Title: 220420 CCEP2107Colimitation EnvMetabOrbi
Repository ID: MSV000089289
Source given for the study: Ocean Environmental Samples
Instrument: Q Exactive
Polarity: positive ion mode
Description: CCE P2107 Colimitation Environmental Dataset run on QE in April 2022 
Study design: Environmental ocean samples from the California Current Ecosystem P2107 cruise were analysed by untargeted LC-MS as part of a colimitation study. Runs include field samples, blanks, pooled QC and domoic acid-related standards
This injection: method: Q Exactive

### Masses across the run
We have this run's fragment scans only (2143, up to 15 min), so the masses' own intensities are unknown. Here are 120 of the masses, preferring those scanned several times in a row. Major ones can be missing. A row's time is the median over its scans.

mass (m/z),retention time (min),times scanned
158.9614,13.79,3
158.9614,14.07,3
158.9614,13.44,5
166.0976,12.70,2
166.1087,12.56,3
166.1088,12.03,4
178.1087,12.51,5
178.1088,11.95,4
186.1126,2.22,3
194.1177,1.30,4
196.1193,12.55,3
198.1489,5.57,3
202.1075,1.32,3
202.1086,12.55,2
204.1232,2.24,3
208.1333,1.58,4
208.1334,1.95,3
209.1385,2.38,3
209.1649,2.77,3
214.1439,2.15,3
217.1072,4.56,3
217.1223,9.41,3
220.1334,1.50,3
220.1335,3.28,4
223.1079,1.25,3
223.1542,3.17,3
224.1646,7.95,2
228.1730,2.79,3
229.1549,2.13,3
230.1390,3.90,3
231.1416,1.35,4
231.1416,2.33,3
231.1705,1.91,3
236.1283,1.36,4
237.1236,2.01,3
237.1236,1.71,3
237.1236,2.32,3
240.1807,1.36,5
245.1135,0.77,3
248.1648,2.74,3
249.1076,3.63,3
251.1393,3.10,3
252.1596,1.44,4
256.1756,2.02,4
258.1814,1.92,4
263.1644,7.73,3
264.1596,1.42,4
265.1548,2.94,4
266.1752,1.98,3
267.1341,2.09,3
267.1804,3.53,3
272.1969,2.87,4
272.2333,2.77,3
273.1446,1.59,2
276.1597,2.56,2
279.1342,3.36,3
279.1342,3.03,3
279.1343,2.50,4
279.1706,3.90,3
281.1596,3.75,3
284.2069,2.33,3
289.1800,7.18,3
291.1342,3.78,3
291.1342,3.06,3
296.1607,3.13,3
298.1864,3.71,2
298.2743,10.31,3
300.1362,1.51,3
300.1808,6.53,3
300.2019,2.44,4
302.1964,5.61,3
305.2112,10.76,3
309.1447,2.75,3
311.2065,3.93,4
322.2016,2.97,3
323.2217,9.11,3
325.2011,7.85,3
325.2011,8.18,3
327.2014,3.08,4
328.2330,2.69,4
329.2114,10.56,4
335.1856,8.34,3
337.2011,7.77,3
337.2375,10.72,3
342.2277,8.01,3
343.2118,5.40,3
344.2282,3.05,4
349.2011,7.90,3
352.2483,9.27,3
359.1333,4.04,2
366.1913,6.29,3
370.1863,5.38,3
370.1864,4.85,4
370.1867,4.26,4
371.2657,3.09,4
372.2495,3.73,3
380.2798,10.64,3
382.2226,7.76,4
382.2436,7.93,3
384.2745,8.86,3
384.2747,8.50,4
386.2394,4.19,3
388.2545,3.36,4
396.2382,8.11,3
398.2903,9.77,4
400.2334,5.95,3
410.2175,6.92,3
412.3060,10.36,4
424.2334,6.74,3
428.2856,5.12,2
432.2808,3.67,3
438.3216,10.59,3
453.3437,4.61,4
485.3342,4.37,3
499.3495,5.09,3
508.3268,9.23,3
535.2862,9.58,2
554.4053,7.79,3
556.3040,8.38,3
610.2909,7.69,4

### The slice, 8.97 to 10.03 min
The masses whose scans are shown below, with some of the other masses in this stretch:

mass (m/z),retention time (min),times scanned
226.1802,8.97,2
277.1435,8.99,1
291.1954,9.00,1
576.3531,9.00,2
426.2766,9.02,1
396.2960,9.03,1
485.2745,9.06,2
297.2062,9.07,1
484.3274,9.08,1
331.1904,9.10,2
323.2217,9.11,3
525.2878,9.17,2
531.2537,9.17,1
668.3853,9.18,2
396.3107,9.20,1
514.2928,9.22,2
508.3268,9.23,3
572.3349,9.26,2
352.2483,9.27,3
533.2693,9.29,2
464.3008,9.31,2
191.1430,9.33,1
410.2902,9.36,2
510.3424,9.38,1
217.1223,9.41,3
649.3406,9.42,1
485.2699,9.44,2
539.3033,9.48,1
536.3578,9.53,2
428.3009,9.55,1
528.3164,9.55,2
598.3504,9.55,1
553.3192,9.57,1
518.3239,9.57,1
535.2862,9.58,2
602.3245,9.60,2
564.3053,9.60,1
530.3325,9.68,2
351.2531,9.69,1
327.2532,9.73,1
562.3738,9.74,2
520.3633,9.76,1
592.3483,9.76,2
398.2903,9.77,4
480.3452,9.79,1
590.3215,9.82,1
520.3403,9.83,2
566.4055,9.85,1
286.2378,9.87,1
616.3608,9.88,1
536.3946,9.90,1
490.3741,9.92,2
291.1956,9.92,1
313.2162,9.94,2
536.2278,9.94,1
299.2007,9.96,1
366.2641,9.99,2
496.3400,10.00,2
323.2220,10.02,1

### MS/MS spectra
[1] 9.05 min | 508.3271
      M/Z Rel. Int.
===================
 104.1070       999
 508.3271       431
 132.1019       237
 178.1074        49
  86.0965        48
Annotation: Likely CCC=CCC=CCC=CCC=CCC=CCC(=O)OCC(O)COC(OCC[N+](C)(C)C)C(=O)[O-] or a close isomer (C28H45NO7, [M+H]+). Estimated probability 0.71.
Fragment ions:
m/z 86.0965 C5H12N+
m/z 104.1070 C5H14NO+
m/z 132.1019 C6H14NO2+
m/z 178.1074 C7H16NO4+
m/z 508.3271 C28H46NO7+ (precursor)

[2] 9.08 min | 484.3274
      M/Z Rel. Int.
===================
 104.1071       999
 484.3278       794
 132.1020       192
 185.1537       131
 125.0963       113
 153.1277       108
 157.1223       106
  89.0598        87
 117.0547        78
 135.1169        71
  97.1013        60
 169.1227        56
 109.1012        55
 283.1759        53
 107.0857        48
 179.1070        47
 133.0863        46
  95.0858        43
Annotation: Best ion formula, uncertain: C26H46NO7+. Estimated probability 0.72.
Fragment ions:
m/z 95.0858 C7H11+
m/z 97.1013 C7H13+
m/z 104.1071 C5H14NO+
m/z 107.0857 C8H11+
m/z 109.1012 C8H13+
m/z 117.0547 C5H9O3+
m/z 125.0963 C8H13O+
m/z 132.1020 C6H14NO2+
m/z 135.1169 C10H15+
m/z 153.1277 C10H17O+
m/z 157.1223 C9H17O2+
m/z 169.1227 C10H17O2+
m/z 179.1070 C11H15O2+
m/z 185.1537 C11H21O2+
m/z 283.1759 C12H27O7+
m/z 484.3278 C26H46NO7+ (precursor)

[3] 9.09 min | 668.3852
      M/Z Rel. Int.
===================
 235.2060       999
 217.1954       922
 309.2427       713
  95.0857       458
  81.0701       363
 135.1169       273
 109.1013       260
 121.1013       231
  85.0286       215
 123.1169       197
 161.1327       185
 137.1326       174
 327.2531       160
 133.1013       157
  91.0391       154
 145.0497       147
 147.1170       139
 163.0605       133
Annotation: Best ion formula, uncertain: C31H58NO14+.
Fragment ions:
m/z 81.0701 C6H9+
m/z 85.0286 C4H5O2+
m/z 91.0391 C3H7O3+
m/z 95.0857 C7H11+
m/z 109.1013 C8H13+
m/z 123.1169 C9H15+
m/z 135.1169 C10H15+
m/z 137.1326 C10H17+
m/z 145.0497 C6H9O4+
m/z 147.1170 C11H15+
m/z 161.1327 C12H17+
m/z 163.0605 C6H11O5+
m/z 217.1954 C16H25+
m/z 235.2060 C16H27O+
m/z 309.2427 C19H33O3+
m/z 327.2531 C19H35O4+

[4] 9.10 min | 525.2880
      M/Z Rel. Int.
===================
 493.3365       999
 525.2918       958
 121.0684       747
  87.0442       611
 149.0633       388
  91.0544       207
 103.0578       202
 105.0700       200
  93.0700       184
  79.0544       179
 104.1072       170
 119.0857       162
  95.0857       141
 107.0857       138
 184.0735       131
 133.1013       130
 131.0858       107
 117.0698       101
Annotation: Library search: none. Formula: undetermined. Fragments with one fitting formula: 131.0858 C10H11+, 119.0857 C9H11+, 117.0698 C9H9+, 107.0857 C8H11+, 105.0700 C8H9+, 104.1072 C5H14NO+, 95.0857 C7H11+, 93.0700 C7H9+, 91.0544 C7H7+, 87.0442 C4H7O2+, 79.0544 C6H7+. Commonly read as 104.1072 (choline), 91.0544 (benzyl or tropylium), though other structures fit.

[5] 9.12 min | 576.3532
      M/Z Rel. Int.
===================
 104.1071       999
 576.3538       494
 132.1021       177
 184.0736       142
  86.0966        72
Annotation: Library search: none. Formula candidates: C32H50NO8+, score 0.78. Fragments with one fitting formula: 132.1021 C6H14NO2+, 104.1071 C5H14NO+, 86.0966 C5H12N+. Commonly read as 104.1071 (choline), though other structures fit.

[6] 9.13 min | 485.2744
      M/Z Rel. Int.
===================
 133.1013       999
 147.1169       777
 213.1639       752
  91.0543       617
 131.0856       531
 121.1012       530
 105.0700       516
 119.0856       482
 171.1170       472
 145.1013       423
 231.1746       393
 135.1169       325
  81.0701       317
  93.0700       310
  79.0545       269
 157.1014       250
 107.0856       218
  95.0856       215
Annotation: A weak lead: MGMG 16:4, C25H40O9, [M+H]+. Estimated probability 0.60.
Fragment ions:
m/z 79.0545 C6H7+
m/z 81.0701 C6H9+
m/z 91.0543 C7H7+
m/z 93.0700 C7H9+
m/z 95.0856 C7H11+
m/z 105.0700 C8H9+
m/z 107.0856 C8H11+
m/z 119.0856 C9H11+
m/z 131.0856 C10H11+
m/z 135.1169 C10H15+
m/z 147.1169 C11H15+
m/z 157.1014 C12H13+
m/z 171.1170 C13H15+
m/z 213.1639 C16H21+
m/z 231.1746 C16H23O+

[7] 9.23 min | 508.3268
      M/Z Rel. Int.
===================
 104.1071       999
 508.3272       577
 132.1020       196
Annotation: Likely CCC=CCC=CCC=CCC=CCC=CCC(=O)OCC(O)COC(OCC[N+](C)(C)C)C(=O)[O-] or a close isomer (C28H45NO7, [M+H]+). Estimated probability 0.71.
Fragment ions:
m/z 104.1071 C5H14NO+
m/z 132.1020 C6H14NO2+
m/z 508.3272 C28H46NO7+ (precursor)

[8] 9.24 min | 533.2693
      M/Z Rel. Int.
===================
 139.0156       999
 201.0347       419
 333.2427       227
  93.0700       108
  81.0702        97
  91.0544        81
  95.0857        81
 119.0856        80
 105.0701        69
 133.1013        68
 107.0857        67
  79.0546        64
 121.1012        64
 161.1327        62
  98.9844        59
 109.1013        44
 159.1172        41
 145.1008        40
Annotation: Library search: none. Formula: undetermined. Fragments with one fitting formula: 161.1327 C12H17+, 119.0856 C9H11+, 107.0857 C8H11+, 105.0701 C8H9+, 95.0857 C7H11+, 93.0700 C7H9+, 91.0544 C7H7+, 81.0702 C6H9+, 79.0546 C6H7+.

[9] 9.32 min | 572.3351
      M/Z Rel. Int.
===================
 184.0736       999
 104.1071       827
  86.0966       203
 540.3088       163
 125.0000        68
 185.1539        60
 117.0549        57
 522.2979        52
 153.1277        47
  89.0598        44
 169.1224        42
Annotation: Best ion formula, uncertain: C29H51NO8P+.
Fragment ions:
m/z 86.0966 C5H12N+
m/z 104.1071 C5H14NO+
m/z 117.0549 C5H9O3+
m/z 125.0000 C2H6O4P+
m/z 153.1277 C10H17O+
m/z 169.1224 C10H17O2+
m/z 184.0736 C5H15NO4P+
m/z 185.1539 C11H21O2+
m/z 522.2979 C28H45NO6P+
m/z 540.3088 C28H47NO7P+ loss of CH4O

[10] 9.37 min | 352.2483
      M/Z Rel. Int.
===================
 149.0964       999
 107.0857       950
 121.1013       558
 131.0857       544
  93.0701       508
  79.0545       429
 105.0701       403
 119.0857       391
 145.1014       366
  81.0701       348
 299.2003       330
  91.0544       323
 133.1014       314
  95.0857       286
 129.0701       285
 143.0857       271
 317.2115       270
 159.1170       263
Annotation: A weak lead: FA 20:5;O2, C20H30O4, [M+NH4]+. Estimated probability 0.53.
Fragment ions:
m/z 79.0545 C6H7+
m/z 81.0701 C6H9+
m/z 91.0544 C7H7+
m/z 93.0701 C7H9+
m/z 95.0857 C7H11+
m/z 105.0701 C8H9+
m/z 107.0857 C8H11+
m/z 119.0857 C9H11+
m/z 129.0701 C10H9+
m/z 131.0857 C10H11+
m/z 143.0857 C11H11+
m/z 149.0964 C10H13O+
m/z 159.1170 C12H15+
m/z 299.2003 C20H27O2+ loss of 2 H2O + NH3
m/z 317.2115 C20H29O3+ loss of H2O + NH3

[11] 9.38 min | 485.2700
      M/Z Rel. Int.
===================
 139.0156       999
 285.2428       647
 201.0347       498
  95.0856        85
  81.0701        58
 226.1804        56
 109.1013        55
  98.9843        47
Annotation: Formula only (level 4): C23H38FN4O4P, [M+H]+.
Fragment ions:
m/z 81.0701 C6H9+
m/z 95.0856 C7H11+
m/z 98.9843 H4O4P+
m/z 109.1013 C8H13+

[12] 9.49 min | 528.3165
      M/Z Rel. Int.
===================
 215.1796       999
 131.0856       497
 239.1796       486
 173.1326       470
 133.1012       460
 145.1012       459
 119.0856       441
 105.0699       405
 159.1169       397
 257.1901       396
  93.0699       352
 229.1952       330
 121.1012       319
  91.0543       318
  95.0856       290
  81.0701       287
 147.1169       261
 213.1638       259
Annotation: Best ion formula, uncertain: C27H46NO9+. Estimated probability 0.60.
Fragment ions:
m/z 81.0701 C6H9+
m/z 91.0543 C7H7+
m/z 93.0699 C7H9+
m/z 95.0856 C7H11+
m/z 105.0699 C8H9+
m/z 119.0856 C9H11+
m/z 131.0856 C10H11+
m/z 147.1169 C11H15+
m/z 159.1169 C12H15+
m/z 173.1326 C13H17+
m/z 213.1638 C16H21+
m/z 215.1796 C16H23+
m/z 229.1952 C17H25+
m/z 239.1796 C18H23+
m/z 257.1901 C18H25O+

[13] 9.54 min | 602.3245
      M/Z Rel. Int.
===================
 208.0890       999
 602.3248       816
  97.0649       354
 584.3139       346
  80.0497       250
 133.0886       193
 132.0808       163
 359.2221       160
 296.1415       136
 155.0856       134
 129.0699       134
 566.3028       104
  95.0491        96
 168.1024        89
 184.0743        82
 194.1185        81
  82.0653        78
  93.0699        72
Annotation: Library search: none. Formula candidates: C38H45NNaO4+, score 0.08. Neutral losses: H2O to 584.3139, 2 H2O to 566.3028. Fragments with one fitting formula: 168.1024 C9H14NO2+, 155.0856 C12H11+, 132.0808 C9H10N+, 129.0699 C10H9+, 97.0649 C6H9O+, 95.0491 C6H7O+, 93.0699 C7H9+, 82.0653 C5H8N+, 80.0497 C5H6N+.

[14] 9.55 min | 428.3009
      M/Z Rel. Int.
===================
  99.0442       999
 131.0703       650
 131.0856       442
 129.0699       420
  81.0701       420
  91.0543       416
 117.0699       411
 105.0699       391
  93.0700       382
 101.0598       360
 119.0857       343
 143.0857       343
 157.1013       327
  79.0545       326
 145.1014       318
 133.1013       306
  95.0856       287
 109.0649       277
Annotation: Ion formula C23H42NO6+; adduct and structure open. Estimated probability 1.00.
Fragment ions:
m/z 79.0545 C6H7+
m/z 81.0701 C6H9+
m/z 91.0543 C7H7+
m/z 93.0700 C7H9+
m/z 95.0856 C7H11+
m/z 99.0442 C5H7O2+
m/z 101.0598 C5H9O2+
m/z 105.0699 C8H9+
m/z 109.0649 C7H9O+
m/z 117.0699 C9H9+
m/z 119.0857 C9H11+
m/z 129.0699 C10H9+
m/z 131.0703 C6H11O3+
m/z 131.0856 C10H11+
m/z 143.0857 C11H11+
m/z 157.1013 C12H13+

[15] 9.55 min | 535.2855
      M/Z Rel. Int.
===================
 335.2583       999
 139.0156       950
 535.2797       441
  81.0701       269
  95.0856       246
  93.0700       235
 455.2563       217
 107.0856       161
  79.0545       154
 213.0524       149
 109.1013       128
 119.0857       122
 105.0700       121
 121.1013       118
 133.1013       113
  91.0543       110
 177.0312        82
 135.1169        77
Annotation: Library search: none. Formula candidates: C26H48O7PS+, score 0.09. Fragments with one fitting formula: 135.1169 C10H15+, 119.0857 C9H11+, 109.1013 C8H13+, 107.0856 C8H11+, 105.0700 C8H9+, 95.0856 C7H11+, 93.0700 C7H9+, 91.0543 C7H7+, 81.0701 C6H9+, 79.0545 C6H7+.

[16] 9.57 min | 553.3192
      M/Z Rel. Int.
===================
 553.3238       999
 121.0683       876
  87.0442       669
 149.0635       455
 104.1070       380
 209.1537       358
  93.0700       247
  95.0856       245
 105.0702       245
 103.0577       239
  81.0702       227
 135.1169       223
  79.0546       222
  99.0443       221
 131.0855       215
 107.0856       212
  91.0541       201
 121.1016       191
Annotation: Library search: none. Formula: undetermined. Fragments with one fitting formula: 135.1169 C10H15+, 131.0855 C10H11+, 107.0856 C8H11+, 105.0702 C8H9+, 104.1070 C5H14NO+, 99.0443 C5H7O2+, 95.0856 C7H11+, 93.0700 C7H9+, 91.0541 C7H7+, 87.0442 C4H7O2+, 81.0702 C6H9+, 79.0546 C6H7+. Commonly read as 104.1070 (choline), 91.0541 (benzyl or tropylium), though other structures fit.

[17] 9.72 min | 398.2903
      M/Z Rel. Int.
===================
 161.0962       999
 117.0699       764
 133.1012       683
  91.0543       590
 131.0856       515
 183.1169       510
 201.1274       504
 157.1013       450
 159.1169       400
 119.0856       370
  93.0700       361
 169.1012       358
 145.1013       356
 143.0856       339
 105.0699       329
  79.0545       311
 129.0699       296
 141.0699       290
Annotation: Ion formula C22H40NO5+; adduct and structure open. Estimated probability 1.00.
Fragment ions:
m/z 79.0545 C6H7+
m/z 91.0543 C7H7+
m/z 93.0700 C7H9+
m/z 105.0699 C8H9+
m/z 117.0699 C9H9+
m/z 119.0856 C9H11+
m/z 129.0699 C10H9+
m/z 131.0856 C10H11+
m/z 141.0699 C11H9+
m/z 143.0856 C11H11+
m/z 157.1013 C12H13+
m/z 159.1169 C12H15+
m/z 161.0962 C11H13O+
m/z 169.1012 C13H13+
m/z 183.1169 C14H15+
m/z 201.1274 C14H17O+

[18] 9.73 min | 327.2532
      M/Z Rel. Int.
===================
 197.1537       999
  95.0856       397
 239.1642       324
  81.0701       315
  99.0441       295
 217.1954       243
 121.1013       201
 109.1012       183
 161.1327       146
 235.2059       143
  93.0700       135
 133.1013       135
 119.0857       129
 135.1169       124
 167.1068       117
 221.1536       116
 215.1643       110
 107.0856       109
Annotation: C19H35O4+; most likely C19H34O4 as [M+H]+. No structure assigned. Estimated probability 0.94.
Fragment ions:
m/z 81.0701 C6H9+
m/z 93.0700 C7H9+
m/z 95.0856 C7H11+
m/z 99.0441 C5H7O2+
m/z 107.0856 C8H11+
m/z 109.1012 C8H13+
m/z 119.0857 C9H11+
m/z 135.1169 C10H15+
m/z 161.1327 C12H17+
m/z 167.1068 C10H15O2+
m/z 197.1537 C12H21O2+
m/z 215.1643 C12H23O3+
m/z 217.1954 C16H25+
m/z 235.2059 C16H27O+ loss of C3H8O3
m/z 239.1642 C14H23O3+ loss of C5H12O

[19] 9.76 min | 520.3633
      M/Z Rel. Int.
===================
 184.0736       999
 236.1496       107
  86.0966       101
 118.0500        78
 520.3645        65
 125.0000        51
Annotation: Level 4: C30H50NO6+.
Fragment ions:
m/z 86.0966 C5H12N+
m/z 118.0500 C4H8NO3+
m/z 236.1496 C10H22NO5+
m/z 520.3645 C30H50NO6+ (precursor)

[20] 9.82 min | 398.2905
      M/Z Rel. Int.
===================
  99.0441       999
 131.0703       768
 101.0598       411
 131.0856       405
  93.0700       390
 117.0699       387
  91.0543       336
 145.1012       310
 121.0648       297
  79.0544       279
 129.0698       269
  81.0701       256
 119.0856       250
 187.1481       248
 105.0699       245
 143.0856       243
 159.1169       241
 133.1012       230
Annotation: C22H40NO5+; most likely C22H36O5 as [M+NH4]+. No structure assigned. Estimated probability 0.97. Class: Fatty Acyls.
Fragment ions:
m/z 79.0544 C6H7+
m/z 81.0701 C6H9+
m/z 91.0543 C7H7+
m/z 93.0700 C7H9+
m/z 99.0441 C5H7O2+
m/z 101.0598 C5H9O2+
m/z 105.0699 C8H9+
m/z 117.0699 C9H9+
m/z 119.0856 C9H11+
m/z 121.0648 C8H9O+
m/z 129.0698 C10H9+
m/z 131.0703 C6H11O3+
m/z 131.0856 C10H11+
m/z 143.0856 C11H11+
m/z 159.1169 C12H15+
m/z 187.1481 C14H19+

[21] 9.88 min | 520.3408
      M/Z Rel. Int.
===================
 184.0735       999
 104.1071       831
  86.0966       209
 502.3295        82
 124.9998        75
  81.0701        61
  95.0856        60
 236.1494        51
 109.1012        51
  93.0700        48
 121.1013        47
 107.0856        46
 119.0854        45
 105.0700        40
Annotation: lysophosphatidylcholine; LPC 18:2; C26H50NO7P; [M+H]+.
Fragment ions:
m/z 81.0701 C6H9+
m/z 86.0966 C5H12N+
m/z 93.0700 C7H9+
m/z 95.0856 C7H11+
m/z 104.1071 C5H14NO+
m/z 105.0700 C8H9+
m/z 107.0856 C8H11+
m/z 109.1012 C8H13+
m/z 119.0854 C9H11+
m/z 124.9998 C2H6O4P+
m/z 184.0735 C5H15NO4P+
m/z 502.3295 C26H49NO6P+ loss of H2O

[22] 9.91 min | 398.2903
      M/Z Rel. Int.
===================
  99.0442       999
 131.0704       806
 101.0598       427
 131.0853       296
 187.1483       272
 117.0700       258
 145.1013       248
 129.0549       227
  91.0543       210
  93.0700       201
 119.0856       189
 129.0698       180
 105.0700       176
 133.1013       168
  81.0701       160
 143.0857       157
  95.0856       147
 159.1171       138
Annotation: Ion formula C22H40NO5+; adduct and structure open. Estimated probability 1.00. Class: Fatty Acyls.
Fragment ions:
m/z 81.0701 C6H9+
m/z 91.0543 C7H7+
m/z 93.0700 C7H9+
m/z 95.0856 C7H11+
m/z 99.0442 C5H7O2+
m/z 101.0598 C5H9O2+
m/z 105.0700 C8H9+
m/z 117.0700 C9H9+
m/z 119.0856 C9H11+
m/z 129.0549 C6H9O3+
m/z 129.0698 C10H9+
m/z 131.0704 C6H11O3+
m/z 131.0853 C10H11+
m/z 143.0857 C11H11+
m/z 159.1171 C12H15+
m/z 187.1483 C14H19+

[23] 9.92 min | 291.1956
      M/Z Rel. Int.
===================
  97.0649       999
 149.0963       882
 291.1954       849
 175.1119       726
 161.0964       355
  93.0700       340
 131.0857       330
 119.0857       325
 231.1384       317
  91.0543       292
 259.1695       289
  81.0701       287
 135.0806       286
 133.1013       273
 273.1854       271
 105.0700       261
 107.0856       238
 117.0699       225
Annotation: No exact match. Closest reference: 8-[3-oxo-2-[(E)-pent-2-enyl]cyclopenten-1-yl]octanoic acid, CCC=CCC1=C(CCCCCCCC(=O)O)CCC1=O ([M+H]+ 293.2111), shifted by -2.0157 (-H2). Formula C18H26O3, [M+H]+. The link is tentative.
Fragment ions:
m/z 81.0701 C6H9+
m/z 91.0543 C7H7+
m/z 93.0700 C7H9+
m/z 97.0649 C6H9O+
m/z 105.0700 C8H9+
m/z 107.0856 C8H11+
m/z 117.0699 C9H9+
m/z 119.0857 C9H11+
m/z 131.0857 C10H11+
m/z 135.0806 C9H11O+
m/z 149.0963 C10H13O+
m/z 161.0964 C11H13O+
m/z 175.1119 C12H15O+
m/z 231.1384 C15H19O2+ loss of C3H8O
m/z 273.1854 C18H25O2+ loss of H2O
m/z 291.1954 C18H27O3+ (precursor)

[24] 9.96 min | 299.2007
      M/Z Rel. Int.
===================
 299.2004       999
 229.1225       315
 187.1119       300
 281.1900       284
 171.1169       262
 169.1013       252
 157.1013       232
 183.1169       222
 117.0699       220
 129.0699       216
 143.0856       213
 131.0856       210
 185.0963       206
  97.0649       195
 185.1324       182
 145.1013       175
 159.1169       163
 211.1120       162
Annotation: Ion formula C20H27O2+; adduct and structure open. Estimated probability 1.00.
Fragment ions:
m/z 97.0649 C6H9O+
m/z 117.0699 C9H9+
m/z 129.0699 C10H9+
m/z 131.0856 C10H11+
m/z 143.0856 C11H11+
m/z 157.1013 C12H13+
m/z 159.1169 C12H15+
m/z 169.1013 C13H13+
m/z 171.1169 C13H15+
m/z 183.1169 C14H15+
m/z 185.0963 C13H13O+
m/z 185.1324 C14H17+
m/z 187.1119 C13H15O+
m/z 211.1120 C15H15O+ loss of C5H12O
m/z 229.1225 C15H17O2+ loss of C5H10
m/z 281.1900 C20H25O+ loss of H2O
m/z 299.2004 C20H27O2+ (precursor)

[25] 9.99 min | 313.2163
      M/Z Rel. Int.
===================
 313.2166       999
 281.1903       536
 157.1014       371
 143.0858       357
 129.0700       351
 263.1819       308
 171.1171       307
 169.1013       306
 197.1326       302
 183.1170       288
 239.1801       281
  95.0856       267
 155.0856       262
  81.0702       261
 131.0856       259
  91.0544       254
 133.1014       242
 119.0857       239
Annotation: Ion formula C21H29O2+; adduct and structure open. Estimated probability 1.00.
Fragment ions:
m/z 81.0702 C6H9+
m/z 91.0544 C7H7+
m/z 95.0856 C7H11+
m/z 119.0857 C9H11+
m/z 129.0700 C10H9+
m/z 131.0856 C10H11+
m/z 143.0858 C11H11+
m/z 155.0856 C12H11+
m/z 157.1014 C12H13+
m/z 169.1013 C13H13+
m/z 171.1171 C13H15+
m/z 183.1170 C14H15+
m/z 197.1326 C15H17+
m/z 239.1801 C18H23+ loss of C3H6O2
m/z 281.1903 C20H25O+ loss of CH4O
m/z 313.2166 C21H29O2+ (precursor)

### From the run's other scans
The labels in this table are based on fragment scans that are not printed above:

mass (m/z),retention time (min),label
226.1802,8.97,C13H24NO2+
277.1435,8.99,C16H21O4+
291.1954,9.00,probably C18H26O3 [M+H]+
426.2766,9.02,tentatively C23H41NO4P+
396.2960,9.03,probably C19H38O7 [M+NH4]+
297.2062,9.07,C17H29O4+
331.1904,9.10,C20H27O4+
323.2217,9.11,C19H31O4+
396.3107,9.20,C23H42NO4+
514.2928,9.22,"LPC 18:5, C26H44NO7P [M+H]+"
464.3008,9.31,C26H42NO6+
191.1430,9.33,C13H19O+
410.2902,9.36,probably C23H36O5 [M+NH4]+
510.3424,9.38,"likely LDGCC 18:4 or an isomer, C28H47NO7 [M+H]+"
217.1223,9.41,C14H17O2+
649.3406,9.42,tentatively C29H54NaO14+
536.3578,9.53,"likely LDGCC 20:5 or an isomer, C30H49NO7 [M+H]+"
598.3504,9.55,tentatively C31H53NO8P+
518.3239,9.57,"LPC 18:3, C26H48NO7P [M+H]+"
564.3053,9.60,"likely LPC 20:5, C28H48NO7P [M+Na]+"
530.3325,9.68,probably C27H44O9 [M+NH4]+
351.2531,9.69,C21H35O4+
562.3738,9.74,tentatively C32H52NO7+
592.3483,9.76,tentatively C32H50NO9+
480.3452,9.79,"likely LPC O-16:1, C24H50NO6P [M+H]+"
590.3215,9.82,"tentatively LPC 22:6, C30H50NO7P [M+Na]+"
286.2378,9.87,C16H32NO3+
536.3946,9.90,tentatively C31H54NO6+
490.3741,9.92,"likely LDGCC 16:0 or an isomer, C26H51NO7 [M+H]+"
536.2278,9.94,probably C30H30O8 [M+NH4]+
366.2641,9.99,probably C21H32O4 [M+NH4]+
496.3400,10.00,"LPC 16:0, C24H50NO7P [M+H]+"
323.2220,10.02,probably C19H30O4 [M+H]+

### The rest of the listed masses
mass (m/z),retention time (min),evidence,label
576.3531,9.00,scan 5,no label
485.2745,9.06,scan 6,"tentatively MGMG 16:4, C25H40O9 [M+H]+"
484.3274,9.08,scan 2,tentatively C26H46NO7+
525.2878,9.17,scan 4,no label
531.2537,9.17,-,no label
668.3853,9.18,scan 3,tentatively C31H58NO14+
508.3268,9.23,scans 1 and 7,"likely CCC=CCC=CCC=CCC=CCC=CCC(=O)OCC(O)COC(OCC[N+](C)(C)C)C(=O)[O-] or an isomer, C28H45NO7 [M+H]+"
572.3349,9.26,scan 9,tentatively C29H51NO8P+
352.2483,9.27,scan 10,"tentatively FA 20:5;O2, C20H30O4 [M+NH4]+"
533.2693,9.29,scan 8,no label
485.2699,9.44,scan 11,probably C23H38FN4O4P [M+H]+
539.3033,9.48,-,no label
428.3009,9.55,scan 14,C23H42NO6+
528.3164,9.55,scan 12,tentatively C27H46NO9+
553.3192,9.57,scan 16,no label
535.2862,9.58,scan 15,no label
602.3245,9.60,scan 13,no label
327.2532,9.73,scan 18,probably C19H34O4 [M+H]+
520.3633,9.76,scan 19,C30H50NO6+
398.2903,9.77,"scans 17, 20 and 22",probably C22H36O5 [M+NH4]+
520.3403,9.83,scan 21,"LPC 18:2, C26H50NO7P [M+H]+"
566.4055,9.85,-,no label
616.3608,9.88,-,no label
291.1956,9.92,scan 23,probably C18H26O3 [M+H]+
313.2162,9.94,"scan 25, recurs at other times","C21H29O2+ (perhaps background, or a peak's tail)"
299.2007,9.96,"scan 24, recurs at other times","C20H27O2+ (perhaps background, or a peak's tail)"